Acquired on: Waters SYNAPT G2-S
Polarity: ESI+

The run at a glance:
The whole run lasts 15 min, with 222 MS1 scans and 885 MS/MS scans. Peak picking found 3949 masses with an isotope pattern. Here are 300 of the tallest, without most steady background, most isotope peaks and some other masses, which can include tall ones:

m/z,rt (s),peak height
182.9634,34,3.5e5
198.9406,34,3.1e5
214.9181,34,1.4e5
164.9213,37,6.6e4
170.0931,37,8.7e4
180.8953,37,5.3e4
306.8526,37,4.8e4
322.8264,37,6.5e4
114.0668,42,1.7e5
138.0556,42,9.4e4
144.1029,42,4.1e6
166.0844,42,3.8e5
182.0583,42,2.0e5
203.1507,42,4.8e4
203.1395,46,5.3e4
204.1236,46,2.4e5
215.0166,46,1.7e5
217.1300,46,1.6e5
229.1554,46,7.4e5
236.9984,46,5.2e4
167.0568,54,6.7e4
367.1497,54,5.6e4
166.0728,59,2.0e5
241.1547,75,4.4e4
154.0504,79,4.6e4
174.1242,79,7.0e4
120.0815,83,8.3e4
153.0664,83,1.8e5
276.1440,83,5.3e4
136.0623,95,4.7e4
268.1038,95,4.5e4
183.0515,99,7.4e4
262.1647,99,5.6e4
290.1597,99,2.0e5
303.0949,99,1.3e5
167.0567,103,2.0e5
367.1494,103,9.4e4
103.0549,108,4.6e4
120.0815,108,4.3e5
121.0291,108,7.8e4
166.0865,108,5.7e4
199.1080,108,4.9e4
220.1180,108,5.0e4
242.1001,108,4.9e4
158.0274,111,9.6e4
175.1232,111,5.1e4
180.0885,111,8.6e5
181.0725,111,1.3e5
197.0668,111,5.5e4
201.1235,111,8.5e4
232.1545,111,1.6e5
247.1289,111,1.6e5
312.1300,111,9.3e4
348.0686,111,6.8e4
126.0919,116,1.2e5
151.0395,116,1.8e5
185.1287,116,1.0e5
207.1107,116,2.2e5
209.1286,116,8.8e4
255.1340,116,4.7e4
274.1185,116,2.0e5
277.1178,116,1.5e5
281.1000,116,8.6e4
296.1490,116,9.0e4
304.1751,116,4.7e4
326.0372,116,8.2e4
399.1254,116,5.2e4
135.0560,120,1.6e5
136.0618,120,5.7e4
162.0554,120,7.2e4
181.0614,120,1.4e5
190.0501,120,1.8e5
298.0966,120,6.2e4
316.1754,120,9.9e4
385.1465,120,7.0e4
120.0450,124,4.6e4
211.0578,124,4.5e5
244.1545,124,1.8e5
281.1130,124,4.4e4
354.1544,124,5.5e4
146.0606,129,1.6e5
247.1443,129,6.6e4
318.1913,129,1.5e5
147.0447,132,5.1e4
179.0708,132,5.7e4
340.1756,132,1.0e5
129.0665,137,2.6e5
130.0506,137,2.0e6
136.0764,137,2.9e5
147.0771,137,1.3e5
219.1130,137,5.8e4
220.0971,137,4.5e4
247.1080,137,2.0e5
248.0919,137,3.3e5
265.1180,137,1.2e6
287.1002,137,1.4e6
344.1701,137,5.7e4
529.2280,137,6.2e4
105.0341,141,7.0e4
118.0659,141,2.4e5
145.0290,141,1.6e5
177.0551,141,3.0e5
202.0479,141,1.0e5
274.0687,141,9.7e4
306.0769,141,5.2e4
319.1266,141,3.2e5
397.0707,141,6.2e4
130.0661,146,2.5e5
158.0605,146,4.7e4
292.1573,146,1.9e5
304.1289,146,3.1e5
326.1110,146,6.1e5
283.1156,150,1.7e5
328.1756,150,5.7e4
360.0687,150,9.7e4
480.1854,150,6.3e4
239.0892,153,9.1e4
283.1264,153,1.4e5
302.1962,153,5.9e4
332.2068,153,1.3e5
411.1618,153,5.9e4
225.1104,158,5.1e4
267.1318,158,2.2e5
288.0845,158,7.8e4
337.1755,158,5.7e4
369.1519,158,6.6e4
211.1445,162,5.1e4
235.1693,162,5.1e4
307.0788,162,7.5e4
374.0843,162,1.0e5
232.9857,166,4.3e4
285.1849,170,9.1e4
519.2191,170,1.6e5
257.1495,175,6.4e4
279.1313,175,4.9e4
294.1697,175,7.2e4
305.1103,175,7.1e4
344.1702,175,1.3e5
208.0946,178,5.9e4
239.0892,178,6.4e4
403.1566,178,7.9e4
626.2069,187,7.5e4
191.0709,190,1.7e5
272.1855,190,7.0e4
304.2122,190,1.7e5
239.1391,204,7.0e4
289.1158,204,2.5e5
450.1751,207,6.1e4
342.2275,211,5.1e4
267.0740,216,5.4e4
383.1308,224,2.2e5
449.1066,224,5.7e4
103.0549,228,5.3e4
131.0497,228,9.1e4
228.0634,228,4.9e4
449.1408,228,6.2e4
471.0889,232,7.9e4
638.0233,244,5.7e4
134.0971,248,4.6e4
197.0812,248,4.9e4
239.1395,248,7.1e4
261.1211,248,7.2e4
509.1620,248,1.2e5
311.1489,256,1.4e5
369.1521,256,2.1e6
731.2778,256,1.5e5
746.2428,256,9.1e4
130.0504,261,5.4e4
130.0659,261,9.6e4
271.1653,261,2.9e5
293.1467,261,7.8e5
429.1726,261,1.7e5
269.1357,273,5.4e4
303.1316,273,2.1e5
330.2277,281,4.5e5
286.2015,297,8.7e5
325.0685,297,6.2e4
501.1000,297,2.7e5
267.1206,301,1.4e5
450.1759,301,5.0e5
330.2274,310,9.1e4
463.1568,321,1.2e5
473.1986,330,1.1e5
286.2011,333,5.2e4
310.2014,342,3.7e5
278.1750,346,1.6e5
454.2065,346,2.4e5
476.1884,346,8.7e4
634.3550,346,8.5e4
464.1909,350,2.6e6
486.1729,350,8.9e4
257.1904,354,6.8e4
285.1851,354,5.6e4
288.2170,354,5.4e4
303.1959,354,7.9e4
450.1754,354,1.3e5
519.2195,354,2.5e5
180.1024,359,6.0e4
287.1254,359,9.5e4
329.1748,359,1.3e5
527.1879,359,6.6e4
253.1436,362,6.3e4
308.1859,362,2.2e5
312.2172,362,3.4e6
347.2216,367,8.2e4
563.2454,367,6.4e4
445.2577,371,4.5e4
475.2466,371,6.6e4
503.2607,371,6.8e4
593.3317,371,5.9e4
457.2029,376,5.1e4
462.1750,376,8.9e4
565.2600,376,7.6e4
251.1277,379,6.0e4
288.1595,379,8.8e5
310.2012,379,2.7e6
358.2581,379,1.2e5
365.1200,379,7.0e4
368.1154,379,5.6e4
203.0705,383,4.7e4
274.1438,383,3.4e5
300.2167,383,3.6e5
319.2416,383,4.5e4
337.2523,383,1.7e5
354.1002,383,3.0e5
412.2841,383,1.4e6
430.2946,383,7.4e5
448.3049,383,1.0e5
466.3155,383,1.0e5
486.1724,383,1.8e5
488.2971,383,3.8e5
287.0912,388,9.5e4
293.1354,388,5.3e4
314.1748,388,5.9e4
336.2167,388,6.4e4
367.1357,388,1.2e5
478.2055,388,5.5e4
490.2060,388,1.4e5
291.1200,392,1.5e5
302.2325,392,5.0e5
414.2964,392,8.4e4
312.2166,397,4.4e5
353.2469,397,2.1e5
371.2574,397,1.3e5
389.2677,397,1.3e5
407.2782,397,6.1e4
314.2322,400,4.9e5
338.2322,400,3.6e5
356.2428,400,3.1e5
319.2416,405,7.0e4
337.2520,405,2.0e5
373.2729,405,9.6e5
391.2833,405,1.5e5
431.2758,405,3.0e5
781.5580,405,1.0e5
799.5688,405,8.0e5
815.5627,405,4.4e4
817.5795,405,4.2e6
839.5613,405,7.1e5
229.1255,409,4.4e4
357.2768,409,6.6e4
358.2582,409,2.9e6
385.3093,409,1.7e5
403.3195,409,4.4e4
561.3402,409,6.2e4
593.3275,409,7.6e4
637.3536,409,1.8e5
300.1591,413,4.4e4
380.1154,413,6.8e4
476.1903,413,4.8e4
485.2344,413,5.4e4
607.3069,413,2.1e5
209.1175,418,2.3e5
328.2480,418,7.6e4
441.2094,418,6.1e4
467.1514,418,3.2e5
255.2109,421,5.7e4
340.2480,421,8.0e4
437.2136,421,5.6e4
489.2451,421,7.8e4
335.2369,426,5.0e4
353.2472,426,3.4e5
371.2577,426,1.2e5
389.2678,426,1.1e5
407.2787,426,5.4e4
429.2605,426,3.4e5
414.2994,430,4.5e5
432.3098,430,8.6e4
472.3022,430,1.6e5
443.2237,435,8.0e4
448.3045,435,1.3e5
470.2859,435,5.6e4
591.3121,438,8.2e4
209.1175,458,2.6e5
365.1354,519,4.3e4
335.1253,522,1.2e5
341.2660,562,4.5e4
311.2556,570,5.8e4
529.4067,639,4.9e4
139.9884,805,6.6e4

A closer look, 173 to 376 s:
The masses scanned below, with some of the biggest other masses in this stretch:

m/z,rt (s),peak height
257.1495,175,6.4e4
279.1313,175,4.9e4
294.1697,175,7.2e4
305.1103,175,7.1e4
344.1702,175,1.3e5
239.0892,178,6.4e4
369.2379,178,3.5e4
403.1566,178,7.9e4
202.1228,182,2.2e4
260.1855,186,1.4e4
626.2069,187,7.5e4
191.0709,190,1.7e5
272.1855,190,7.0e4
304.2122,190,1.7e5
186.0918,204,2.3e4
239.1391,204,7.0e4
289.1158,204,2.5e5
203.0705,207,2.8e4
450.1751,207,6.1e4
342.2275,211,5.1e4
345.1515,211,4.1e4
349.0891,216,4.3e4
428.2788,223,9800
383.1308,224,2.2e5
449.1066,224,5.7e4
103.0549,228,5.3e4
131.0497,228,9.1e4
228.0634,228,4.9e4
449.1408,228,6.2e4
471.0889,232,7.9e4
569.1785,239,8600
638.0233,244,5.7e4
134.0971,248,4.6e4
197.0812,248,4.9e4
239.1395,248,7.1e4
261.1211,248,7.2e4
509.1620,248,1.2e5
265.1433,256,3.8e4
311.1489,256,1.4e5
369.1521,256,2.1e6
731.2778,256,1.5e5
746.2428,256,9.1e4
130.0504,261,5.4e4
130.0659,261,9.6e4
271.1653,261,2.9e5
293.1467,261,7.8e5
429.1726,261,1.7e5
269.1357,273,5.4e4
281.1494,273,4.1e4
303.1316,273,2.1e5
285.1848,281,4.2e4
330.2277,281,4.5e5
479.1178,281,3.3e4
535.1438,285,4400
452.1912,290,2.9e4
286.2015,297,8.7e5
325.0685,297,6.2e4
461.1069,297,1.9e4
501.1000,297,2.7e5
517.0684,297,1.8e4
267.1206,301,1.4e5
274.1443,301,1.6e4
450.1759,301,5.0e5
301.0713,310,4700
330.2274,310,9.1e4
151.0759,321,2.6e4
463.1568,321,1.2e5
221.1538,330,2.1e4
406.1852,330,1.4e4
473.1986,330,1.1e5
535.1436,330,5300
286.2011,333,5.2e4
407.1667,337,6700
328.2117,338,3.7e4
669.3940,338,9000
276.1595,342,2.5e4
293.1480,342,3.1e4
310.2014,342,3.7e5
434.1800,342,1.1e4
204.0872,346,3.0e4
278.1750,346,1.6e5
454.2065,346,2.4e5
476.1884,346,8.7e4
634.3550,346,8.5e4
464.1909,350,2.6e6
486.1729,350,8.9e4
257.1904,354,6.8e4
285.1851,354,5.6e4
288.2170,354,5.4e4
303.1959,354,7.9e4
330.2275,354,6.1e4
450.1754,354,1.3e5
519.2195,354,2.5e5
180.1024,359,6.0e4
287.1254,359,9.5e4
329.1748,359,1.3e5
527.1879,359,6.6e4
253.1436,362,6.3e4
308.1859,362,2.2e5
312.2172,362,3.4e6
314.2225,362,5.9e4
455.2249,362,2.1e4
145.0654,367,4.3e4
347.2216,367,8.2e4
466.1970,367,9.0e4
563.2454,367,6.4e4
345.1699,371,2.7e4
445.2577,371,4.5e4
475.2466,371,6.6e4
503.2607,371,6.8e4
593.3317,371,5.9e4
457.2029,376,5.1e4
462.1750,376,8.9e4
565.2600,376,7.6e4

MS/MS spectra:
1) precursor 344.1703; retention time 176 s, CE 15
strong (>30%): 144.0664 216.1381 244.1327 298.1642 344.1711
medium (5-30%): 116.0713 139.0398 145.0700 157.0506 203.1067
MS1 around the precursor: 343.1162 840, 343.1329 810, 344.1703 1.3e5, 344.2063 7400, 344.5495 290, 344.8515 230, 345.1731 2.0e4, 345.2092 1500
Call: Tentative composition C16H26NO7+.
Assigned peaks:
116.0713 C5H10NO2+
139.0398 C7H7O3+
144.0664 C6H10NO3+
157.0506 C7H9O4+
203.1067 C13H15O2+
216.1381 C14H18NO+
244.1327 C15H18NO2+
298.1642 C15H24NO5+ (CH2O2 lost)
344.1711 C16H26NO7+ precursor

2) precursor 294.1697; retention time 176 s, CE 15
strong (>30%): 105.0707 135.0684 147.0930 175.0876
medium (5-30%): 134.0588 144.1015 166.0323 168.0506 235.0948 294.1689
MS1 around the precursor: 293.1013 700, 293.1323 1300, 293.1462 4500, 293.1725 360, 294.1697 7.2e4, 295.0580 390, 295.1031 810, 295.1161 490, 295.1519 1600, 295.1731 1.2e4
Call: Tentative composition C16H24NO4+. A better scan would help confirm this.
Assigned peaks:
105.0707 C8H9+
134.0588 C8H8NO+
144.1015 C7H14NO2+
235.0948 C13H15O4+ (C3H9N lost)
294.1689 C16H24NO4+ precursor

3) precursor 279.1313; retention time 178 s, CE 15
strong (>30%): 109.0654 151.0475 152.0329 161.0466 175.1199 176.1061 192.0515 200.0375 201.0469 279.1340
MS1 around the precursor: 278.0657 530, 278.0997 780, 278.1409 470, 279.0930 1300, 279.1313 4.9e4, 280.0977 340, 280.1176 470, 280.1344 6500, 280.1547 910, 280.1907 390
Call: Likely formula C12H20N2O4 ([M+Na]+, ion C12H20N2NaO4+). Class: Carboxylic acids and derivatives. A better scan would help confirm this.
Structure candidates for C12H20N2O4 [M+Na]+, most likely first:
C=CCCCCC(=O)NC(CCC(N)=O)C(=O)O (in silico): 0.12
N(2)-[(2E)-3-methylhex-2-enoyl]-glutamine, CCCC(C)=CC(=O)NC(CCC(N)=O)C(=O)O: 0.04
not listed: 0.84
Assigned peaks:
109.0654 C7H9O+
151.0475 C5H8N2NaO2+
152.0329 C5H7NNaO3+
175.1199 C9H16N2Na+
279.1340 C12H20N2NaO4+ precursor

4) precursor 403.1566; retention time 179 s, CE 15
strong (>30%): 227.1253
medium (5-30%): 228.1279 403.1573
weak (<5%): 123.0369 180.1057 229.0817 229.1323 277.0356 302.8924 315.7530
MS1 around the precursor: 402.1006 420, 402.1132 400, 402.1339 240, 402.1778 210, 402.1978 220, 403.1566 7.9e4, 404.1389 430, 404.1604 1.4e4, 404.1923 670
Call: The ion is C16H28NaO10+. A better scan would help confirm this.
Assigned peaks:
227.1253 C10H20NaO4+
403.1573 C16H28NaO10+ precursor

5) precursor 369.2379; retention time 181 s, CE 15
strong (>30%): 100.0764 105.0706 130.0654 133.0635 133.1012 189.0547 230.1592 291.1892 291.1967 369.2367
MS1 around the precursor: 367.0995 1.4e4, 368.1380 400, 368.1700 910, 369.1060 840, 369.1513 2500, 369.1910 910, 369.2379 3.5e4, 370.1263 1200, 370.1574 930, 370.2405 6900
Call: Tentative composition C19H33N2O5+. A better scan would help confirm this.

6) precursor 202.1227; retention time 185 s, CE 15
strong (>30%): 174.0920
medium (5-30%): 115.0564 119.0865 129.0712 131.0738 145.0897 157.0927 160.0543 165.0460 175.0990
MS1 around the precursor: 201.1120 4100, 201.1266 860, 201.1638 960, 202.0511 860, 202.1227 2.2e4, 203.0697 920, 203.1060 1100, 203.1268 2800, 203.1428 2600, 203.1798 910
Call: Tentative composition C13H16NO+.
Structure candidates for C13H15NO [M+H]+, most likely first:
6-ethoxy-2,4-dimethylquinoline, CCOc1ccc2nc(C)cc(C)c2c1: 0.11
not listed: 0.89
Assigned peaks:
119.0865 C9H11+ (C4H5NO lost)
129.0712 C10H9+ (C3H7NO lost)
174.0920 C11H12NO+ (C2H4 lost)

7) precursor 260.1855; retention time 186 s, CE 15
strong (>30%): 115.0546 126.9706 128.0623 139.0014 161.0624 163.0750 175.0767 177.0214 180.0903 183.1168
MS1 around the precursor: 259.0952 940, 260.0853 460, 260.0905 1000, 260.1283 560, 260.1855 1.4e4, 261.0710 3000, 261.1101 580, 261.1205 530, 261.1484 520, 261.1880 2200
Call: Unknown.

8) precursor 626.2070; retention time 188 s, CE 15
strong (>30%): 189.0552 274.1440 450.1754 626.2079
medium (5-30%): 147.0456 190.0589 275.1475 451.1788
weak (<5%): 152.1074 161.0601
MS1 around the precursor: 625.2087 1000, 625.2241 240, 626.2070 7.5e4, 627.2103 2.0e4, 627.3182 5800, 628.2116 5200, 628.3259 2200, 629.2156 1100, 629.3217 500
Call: Likely formula C28H35NO15 ([M+H]+, ion C28H36NO15+).
Assigned peaks:
147.0456 C9H7O2+
152.1074 C9H14NO+
161.0601 C10H9O2+
189.0552 C11H9O3+
274.1440 C16H20NO3+
450.1754 C22H28NO9+
626.2079 C28H36NO15+ precursor

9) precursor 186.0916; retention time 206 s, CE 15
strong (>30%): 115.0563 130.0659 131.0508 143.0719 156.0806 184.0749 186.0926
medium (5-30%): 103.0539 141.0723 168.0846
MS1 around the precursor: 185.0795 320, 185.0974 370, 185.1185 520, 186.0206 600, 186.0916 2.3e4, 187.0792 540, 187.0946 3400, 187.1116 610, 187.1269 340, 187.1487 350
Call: Mass differences fit CH2O to 156.0806. Candidate ion formulas, none certain: C12H12NO+ 0.95. If right, neutral C12H11NO, [M+H]+. Under C12H12NO+: fragment formulas: 156.0806 C11H10N+, 130.0659 C9H8N+, 103.0539 C8H7+.

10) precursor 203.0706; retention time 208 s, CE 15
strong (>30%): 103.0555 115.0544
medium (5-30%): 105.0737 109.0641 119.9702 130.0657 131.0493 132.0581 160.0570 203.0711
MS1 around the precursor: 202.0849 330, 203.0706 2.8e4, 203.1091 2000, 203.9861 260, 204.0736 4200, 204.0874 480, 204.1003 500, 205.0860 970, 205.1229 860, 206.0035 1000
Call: The ion is C12H11O3+.
Assigned peaks:
103.0555 C8H7+
115.0544 C9H7+ (C3H4O3 lost)
131.0493 C9H7O+ (C3H4O2 lost)
203.0711 C12H11O3+ precursor

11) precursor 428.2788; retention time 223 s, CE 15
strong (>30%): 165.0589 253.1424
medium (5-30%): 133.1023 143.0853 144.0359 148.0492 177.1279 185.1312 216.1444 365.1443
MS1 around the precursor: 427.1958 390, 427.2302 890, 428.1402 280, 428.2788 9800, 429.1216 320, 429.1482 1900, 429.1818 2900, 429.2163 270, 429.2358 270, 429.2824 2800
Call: By mass alone: 133.1023 C10H13+.

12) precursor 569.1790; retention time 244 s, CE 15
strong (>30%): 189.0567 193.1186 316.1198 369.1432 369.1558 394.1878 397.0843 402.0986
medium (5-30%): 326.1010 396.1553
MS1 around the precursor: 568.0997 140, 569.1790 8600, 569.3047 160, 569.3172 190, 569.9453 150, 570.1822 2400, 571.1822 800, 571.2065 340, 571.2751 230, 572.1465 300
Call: No annotation.

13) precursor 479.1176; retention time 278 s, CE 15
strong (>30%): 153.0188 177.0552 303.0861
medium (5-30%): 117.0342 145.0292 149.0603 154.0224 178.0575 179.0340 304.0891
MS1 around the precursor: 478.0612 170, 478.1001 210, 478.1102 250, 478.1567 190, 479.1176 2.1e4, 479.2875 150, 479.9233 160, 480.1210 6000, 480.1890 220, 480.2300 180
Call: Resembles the [M+H]+ spectrum of eriodictoyl-7-O-beta-D-glucopyranosiduronic acid (O=C1CC(c2ccc(O)c(O)c2)Oc2cc(OC3OC(C(=O)O)C(O)C(O)C3O)cc(O)c21, m/z 465.1028); the precursor differs by +CH2. Likely C22H22O12, observed as [M+H]+. Likely change: one more CH2 (methylated form or homolog). The formula is firmer than the structure.
Assigned peaks:
117.0342 C8H5O+
145.0292 C9H5O2+
149.0603 C9H9O2+
153.0188 C7H5O4+
177.0552 C10H9O3+
179.0340 C9H7O4+
303.0861 C16H15O6+

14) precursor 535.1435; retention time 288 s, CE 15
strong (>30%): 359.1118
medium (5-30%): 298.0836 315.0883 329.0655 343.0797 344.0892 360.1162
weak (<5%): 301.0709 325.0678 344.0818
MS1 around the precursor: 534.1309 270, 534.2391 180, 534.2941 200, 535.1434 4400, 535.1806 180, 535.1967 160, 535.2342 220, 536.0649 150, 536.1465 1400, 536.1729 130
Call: Likely formula C25H26O13 ([M+H]+, ion C25H27O13+).
Assigned peaks:
315.0883 C17H15O6+
329.0655 C17H13O7+
343.0797 C18H15O7+
359.1118 C19H19O7+

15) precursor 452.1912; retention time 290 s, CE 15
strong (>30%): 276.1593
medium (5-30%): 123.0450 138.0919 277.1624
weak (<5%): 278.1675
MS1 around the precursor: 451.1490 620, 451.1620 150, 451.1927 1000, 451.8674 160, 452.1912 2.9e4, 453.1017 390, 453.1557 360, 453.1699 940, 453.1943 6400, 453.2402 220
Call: Likely formula C22H29NO9 ([M+H]+, ion C22H30NO9+). Class: Organooxygen compounds.
Structure candidates for C22H29NO9 [M+H]+, most likely first:
O=C(O)C1OC(Oc2cc(CCC=CC(=O)N3CCCCC3)ccc2O)C(O)C(O)C1O (in silico): 0.08
O=C(O)C1OC(Oc2ccc(CCC=CC(=O)N3CCCCC3)cc2O)C(O)C(O)C1O (in silico): 0.03
not listed: 0.89
Assigned peaks:
123.0450 C7H7O2+
138.0919 C8H12NO+
276.1593 C16H22NO3+

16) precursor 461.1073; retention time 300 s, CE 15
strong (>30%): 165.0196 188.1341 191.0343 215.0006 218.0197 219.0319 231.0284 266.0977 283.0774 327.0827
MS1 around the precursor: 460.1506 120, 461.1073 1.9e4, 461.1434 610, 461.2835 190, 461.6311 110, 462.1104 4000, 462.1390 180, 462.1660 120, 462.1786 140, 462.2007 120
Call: Tentative composition C22H21O11+.

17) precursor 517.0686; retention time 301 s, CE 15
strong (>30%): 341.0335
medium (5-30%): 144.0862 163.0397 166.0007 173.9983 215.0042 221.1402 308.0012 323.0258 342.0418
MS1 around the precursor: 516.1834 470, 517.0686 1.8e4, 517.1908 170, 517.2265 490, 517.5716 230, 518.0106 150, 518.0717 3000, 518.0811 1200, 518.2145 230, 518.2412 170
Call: No annotation.

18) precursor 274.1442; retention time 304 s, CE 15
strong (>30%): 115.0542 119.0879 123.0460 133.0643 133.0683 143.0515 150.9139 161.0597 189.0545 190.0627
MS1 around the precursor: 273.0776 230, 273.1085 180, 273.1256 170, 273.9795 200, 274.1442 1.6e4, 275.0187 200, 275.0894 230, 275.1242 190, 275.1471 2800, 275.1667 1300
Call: The ion is C16H20NO3+. Some main peaks are unassigned, so the spectrum may be mixed.

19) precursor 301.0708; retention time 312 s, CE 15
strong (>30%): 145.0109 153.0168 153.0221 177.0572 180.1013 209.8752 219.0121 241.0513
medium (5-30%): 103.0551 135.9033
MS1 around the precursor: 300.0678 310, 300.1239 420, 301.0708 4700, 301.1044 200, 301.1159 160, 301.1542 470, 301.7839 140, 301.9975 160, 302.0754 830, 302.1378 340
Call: Mass differences fit C2H4O2 to 241.0513. By mass alone: 103.0551 C8H7+.

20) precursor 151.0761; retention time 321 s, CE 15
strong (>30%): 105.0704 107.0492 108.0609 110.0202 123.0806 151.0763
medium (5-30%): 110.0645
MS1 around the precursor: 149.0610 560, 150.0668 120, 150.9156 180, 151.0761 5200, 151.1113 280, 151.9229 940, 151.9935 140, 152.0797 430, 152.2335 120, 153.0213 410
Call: The ion is C9H11O2+.
Assigned peaks:
105.0704 C8H9+ (CH2O2 lost)
107.0492 C7H7O+ (C2H4O lost)
123.0806 C8H11O+ (CO lost)
151.0763 C9H11O2+ precursor

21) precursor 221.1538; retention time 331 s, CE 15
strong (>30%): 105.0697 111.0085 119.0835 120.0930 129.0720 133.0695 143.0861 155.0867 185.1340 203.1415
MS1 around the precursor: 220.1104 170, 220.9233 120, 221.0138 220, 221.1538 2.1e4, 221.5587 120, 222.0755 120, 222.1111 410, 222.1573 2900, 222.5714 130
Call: The ion is C14H21O2+. Some main peaks are unassigned, so the spectrum may be mixed.

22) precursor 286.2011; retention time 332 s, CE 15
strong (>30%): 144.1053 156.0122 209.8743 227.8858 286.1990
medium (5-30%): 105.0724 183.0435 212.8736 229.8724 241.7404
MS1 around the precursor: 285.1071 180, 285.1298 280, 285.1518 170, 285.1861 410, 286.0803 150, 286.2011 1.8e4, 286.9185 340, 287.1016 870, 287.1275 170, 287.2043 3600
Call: Tentative composition C15H28NO4+. A better scan would help confirm this. Some main peaks are unassigned, so the spectrum may be mixed.

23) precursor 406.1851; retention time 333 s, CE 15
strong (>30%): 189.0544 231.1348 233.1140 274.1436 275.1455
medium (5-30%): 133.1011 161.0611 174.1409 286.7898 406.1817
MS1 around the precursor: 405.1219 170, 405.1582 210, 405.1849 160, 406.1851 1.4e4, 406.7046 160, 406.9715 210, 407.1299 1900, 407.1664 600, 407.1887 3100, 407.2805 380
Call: Tentative composition C21H28NO7+.
Assigned peaks:
133.1011 C10H13+
161.0611 C10H9O2+
189.0544 C11H9O3+
274.1436 C16H20NO3+
406.1817 C21H28NO7+ precursor

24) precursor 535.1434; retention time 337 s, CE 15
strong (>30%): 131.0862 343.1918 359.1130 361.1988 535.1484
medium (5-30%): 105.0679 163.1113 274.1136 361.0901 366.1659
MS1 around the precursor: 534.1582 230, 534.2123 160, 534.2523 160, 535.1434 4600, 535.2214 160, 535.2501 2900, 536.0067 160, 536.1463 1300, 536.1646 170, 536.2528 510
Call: Mass differences fit C6H8O6 to 359.1130. By mass alone: 131.0862 C10H11+.

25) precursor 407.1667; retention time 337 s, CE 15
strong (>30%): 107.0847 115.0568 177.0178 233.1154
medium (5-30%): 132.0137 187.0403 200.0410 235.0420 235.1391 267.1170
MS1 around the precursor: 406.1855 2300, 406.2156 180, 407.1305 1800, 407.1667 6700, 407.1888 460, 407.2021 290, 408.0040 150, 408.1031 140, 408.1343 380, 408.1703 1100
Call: Not annotated.

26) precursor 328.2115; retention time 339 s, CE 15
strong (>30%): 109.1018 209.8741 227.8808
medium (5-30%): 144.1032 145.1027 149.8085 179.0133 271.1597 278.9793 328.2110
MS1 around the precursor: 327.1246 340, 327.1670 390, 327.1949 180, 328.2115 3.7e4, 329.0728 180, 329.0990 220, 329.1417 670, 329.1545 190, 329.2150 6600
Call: The ion is C17H30NO5+. This ion alone may not settle the call. Some main peaks are unassigned, so the spectrum may be mixed.

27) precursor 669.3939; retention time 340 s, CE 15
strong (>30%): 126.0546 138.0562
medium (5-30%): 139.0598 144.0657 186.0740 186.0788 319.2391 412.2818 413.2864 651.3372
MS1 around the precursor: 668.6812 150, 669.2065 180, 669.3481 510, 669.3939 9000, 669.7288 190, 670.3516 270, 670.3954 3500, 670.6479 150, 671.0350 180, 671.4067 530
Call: By mass alone: 144.0657 C6H10NO3+, 138.0562 C7H8NO2+.

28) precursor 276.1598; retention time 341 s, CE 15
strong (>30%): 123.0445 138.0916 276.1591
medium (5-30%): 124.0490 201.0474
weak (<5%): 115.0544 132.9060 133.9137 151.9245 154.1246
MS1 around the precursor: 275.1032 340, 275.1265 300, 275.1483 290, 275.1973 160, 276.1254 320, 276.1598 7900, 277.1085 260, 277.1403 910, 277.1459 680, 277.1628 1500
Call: Likely formula C16H21NO3 ([M+H]+, ion C16H22NO3+).
Structure candidates for C16H21NO3 [M+H]+, most likely first:
O=C(C=CCCc1ccc(O)c(O)c1)N1CCCCC1 (in silico): 0.19
not listed: 0.81
Assigned peaks:
123.0445 C7H7O2+
138.0916 C8H12NO+
276.1591 C16H22NO3+ precursor

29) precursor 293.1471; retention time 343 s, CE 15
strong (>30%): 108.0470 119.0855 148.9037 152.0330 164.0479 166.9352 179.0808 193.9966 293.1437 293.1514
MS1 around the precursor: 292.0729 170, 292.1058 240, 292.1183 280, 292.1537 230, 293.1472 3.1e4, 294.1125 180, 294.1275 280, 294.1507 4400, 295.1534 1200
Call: The ion is C13H22N2NaO4+. A better scan would help confirm this.

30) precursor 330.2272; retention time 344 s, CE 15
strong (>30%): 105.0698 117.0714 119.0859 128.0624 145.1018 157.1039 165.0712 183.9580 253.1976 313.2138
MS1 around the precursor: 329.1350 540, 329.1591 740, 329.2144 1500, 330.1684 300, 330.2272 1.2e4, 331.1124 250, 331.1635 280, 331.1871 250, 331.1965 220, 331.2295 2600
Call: Tentative composition C17H32NO5+. A better scan would help confirm this. Some main peaks are unassigned, so the spectrum may be mixed.

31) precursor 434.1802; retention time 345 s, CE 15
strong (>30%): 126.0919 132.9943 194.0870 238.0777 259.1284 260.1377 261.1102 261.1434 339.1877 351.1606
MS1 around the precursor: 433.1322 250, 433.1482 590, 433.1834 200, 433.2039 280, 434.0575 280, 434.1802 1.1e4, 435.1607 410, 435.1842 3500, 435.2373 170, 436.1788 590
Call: Tentative composition C22H28NO8+. This ion alone may not settle the call.

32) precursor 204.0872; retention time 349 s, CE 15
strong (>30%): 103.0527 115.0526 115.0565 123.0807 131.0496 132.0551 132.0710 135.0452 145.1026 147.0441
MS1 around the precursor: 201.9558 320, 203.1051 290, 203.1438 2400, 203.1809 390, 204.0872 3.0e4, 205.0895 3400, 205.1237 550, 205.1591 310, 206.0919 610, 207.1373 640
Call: Not annotated.

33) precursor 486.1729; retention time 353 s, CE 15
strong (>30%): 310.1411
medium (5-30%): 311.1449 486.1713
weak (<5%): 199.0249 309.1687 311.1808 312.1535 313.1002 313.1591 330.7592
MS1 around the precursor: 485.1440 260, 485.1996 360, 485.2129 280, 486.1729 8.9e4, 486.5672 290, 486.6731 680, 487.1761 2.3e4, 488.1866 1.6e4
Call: Likely formula C23H29NO9 ([M+Na]+, ion C23H29NNaO9+). Class: Organooxygen compounds. This ion alone may not settle the call.
Assigned peaks:
310.1411 C17H21NNaO3+
486.1713 C23H29NNaO9+ precursor

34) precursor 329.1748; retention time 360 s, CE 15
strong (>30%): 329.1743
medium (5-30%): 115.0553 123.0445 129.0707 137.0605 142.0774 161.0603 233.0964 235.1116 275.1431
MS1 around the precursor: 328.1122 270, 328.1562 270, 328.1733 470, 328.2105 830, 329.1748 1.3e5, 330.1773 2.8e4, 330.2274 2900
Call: The ion is C20H25O4+.
Assigned peaks:
115.0553 C9H7+
123.0445 C7H7O2+
129.0707 C10H9+
137.0605 C8H9O2+
161.0603 C10H9O2+
233.0964 C17H13O+
235.1116 C17H15O+
275.1431 C20H19O+ (3 H2O lost)
329.1743 C20H25O4+ precursor

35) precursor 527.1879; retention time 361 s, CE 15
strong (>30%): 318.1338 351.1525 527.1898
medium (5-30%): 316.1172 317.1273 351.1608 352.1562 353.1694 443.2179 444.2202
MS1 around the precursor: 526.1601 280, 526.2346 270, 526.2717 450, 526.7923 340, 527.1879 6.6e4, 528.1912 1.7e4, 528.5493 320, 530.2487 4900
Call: Tentative composition C26H32NaO10+. A better scan would help confirm this.

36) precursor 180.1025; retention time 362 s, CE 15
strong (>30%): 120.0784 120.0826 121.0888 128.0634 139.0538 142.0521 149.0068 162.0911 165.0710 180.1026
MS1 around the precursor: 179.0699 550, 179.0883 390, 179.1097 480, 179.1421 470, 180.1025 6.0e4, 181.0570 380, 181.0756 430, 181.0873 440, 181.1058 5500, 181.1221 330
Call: Likely formula C10H13NO2 ([M+H]+, ion C10H14NO2+). Some main peaks are unassigned, so the spectrum may be mixed.

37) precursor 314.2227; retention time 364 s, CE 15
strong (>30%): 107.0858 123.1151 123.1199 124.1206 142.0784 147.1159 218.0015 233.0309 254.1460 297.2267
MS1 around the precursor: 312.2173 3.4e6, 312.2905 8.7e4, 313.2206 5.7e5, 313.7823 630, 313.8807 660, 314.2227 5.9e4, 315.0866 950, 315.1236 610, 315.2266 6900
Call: Tentative composition C17H30NO4+. What was isolated is the M+2 isotope of that ion.

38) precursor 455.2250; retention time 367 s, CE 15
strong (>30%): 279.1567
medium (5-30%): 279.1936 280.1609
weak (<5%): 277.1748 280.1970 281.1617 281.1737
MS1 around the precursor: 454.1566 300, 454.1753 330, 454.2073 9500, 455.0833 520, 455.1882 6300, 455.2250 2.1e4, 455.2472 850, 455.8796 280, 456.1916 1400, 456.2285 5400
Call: Likely formula C21H36O9 ([M+Na]+, ion C21H36NaO9+). A better scan would help confirm this.
Assigned peaks:
279.1567 C14H24NaO4+
279.1936 C15H28NaO3+

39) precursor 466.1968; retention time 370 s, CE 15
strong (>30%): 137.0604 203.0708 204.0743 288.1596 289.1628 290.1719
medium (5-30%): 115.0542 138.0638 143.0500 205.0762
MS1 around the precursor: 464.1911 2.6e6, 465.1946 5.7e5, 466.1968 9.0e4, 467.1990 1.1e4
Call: By mass alone: 115.0542 C9H7+. Candidate ion formulas, none certain: C25H28N3O6+ 0.13.

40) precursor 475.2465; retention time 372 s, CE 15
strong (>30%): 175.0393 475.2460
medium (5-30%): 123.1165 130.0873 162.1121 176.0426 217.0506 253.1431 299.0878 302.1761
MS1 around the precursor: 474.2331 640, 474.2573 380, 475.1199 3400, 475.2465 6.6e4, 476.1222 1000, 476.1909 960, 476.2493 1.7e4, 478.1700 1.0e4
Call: Likely formula C22H38N2O7S ([M+H]+, ion C22H39N2O7S+). A better scan would help confirm this.
Structure candidates for C22H38N2O7S [M+H]+, most likely first:
CCCCCC=CC(CC(=O)OC(CC(=O)[O-])C[N+](C)(C)C)SCC(NC(C)=O)C(=O)O (in silico): 0.12
not listed: 0.88
Assigned peaks:
123.1165 C9H15+
130.0873 C6H12NO2+
162.1121 C7H16NO3+
175.0393 C10H7O3+
253.1431 C14H21O4+
299.0878 C12H15N2O7+
302.1761 C15H28NO3S+
475.2460 C22H39N2O7S+ precursor

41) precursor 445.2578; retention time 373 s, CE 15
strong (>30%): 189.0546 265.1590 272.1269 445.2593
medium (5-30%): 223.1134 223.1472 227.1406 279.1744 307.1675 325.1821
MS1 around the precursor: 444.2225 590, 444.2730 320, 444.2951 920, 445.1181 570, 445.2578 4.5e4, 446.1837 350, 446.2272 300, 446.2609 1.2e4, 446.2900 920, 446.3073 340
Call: Not annotated.

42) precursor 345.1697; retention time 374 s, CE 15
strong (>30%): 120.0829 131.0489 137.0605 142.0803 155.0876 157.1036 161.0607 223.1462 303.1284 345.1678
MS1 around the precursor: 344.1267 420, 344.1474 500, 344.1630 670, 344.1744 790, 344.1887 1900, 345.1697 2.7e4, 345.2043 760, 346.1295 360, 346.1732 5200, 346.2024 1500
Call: Tentative composition C20H25O5+. Some main peaks are unassigned, so the spectrum may be mixed.

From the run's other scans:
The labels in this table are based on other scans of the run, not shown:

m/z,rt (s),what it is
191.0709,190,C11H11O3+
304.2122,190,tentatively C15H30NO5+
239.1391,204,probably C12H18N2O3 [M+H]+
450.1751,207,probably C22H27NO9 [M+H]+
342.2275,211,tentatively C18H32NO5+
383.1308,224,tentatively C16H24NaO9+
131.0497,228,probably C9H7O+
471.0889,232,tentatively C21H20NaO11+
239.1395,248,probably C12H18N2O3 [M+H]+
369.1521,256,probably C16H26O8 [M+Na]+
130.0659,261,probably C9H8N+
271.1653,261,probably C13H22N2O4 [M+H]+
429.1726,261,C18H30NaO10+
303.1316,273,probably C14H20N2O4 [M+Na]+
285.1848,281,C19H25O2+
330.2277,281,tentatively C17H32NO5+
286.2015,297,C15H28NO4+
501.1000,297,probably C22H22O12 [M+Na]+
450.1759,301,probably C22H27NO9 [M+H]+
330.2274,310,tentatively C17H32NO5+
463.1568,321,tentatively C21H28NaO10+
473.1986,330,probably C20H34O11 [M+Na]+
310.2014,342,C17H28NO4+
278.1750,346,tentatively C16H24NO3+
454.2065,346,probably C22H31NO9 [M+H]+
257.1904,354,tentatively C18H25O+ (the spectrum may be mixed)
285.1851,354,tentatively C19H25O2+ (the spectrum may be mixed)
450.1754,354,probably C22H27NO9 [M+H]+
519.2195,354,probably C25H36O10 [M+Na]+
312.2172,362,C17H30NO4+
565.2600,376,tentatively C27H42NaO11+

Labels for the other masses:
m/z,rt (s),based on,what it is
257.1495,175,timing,probably [M+H]+ of the molecule that gives 279.1313 (C12H20N2O4)
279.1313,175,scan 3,probably C12H20N2O4 [M+Na]+
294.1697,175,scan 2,tentatively C16H24NO4+
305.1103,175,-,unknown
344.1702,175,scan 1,tentatively C16H26NO7+
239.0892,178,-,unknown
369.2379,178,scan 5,tentatively C19H33N2O5+
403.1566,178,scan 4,probably C16H28NaO10+
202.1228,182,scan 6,tentatively C13H16NO+
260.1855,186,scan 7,unknown
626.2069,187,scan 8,probably C28H35NO15 [M+H]+
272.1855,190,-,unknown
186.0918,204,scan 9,unknown
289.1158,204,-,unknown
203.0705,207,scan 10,C12H11O3+
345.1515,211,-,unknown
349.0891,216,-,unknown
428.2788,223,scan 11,unknown
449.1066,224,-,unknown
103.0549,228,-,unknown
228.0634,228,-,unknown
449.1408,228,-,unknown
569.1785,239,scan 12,unknown
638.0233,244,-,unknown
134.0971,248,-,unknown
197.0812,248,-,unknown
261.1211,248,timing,probably [M+Na]+ of the molecule that gives 239.1395 (C12H18N2O3)
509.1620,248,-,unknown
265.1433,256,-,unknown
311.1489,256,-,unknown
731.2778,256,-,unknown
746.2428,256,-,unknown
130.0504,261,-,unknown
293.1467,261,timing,probably [M+Na]+ of the molecule that gives 271.1653 (C13H22N2O4)
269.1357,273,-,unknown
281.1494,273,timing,probably [M+H]+ of the molecule that gives 303.1316 (C14H20N2O4)
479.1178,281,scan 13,probably C22H22O12 [M+H]+
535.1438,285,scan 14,probably C25H26O13 [M+H]+
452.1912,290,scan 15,probably C22H29NO9 [M+H]+
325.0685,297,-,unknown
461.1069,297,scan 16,tentatively C22H21O11+
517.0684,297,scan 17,unknown
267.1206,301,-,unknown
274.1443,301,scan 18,probably C16H20NO3+ (the spectrum may be mixed)
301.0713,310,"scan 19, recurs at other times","unknown (perhaps background, or a peak's tail)"
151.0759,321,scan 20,C9H11O2+
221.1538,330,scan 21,probably C14H21O2+ (the spectrum may be mixed)
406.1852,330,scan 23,tentatively C21H28NO7+
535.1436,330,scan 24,unknown
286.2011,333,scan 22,tentatively C15H28NO4+ (the spectrum may be mixed)
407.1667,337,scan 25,unknown
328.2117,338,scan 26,probably C17H30NO5+ (the spectrum may be mixed)
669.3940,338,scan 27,unknown
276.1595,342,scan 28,probably C16H21NO3 [M+H]+
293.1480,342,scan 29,probably C13H22N2NaO4+
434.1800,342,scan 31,tentatively C22H28NO8+
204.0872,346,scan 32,unknown
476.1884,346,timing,probably [M+Na]+ of the molecule that gives 454.2065 (C22H31NO9)
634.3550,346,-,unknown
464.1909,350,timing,probably [M+H]+ of the molecule that gives 486.1729 (C23H29NO9)
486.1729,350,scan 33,probably C23H29NO9 [M+Na]+
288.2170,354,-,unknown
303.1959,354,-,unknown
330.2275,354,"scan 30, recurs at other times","tentatively C17H32NO5+ (the spectrum may be mixed) (perhaps background, or a peak's tail)"
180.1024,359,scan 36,probably C10H13NO2 [M+H]+ (the spectrum may be mixed)
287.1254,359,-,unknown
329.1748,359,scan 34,C20H25O4+
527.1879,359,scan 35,tentatively C26H32NaO10+
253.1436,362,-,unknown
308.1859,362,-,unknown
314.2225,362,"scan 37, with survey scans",probably an isotope peak of 312.2172
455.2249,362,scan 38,probably C21H36O9 [M+Na]+
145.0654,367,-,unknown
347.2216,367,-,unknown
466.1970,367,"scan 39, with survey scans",probably an isotope peak of 464.1911
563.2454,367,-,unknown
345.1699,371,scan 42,tentatively C20H25O5+ (the spectrum may be mixed)
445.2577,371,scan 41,unknown
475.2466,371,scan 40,probably C22H38N2O7S [M+H]+
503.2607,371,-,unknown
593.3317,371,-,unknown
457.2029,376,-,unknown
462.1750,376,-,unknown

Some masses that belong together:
- At 175 s, 2 masses probably come from one molecule, C12H20N2O4: 279.1313 [M+Na]+ and 257.1495 [M+H]+.
- At 248 s, 2 masses probably come from one molecule, C12H18N2O3: 239.1395 [M+H]+ and 261.1211 [M+Na]+.
- At 261 s, 2 masses probably come from one molecule, C13H22N2O4: 271.1653 [M+H]+ and 293.1467 [M+Na]+.
- At 273 s, 2 masses probably come from one molecule, C14H20N2O4: 303.1316 [M+Na]+ and 281.1494 [M+H]+.
- At 346 s, 2 masses probably come from one molecule, C22H31NO9: 454.2065 [M+H]+ and 476.1884 [M+Na]+.
- At 350 s, 2 masses probably come from one molecule, C23H29NO9: 486.1729 [M+Na]+ and 464.1909 [M+H]+.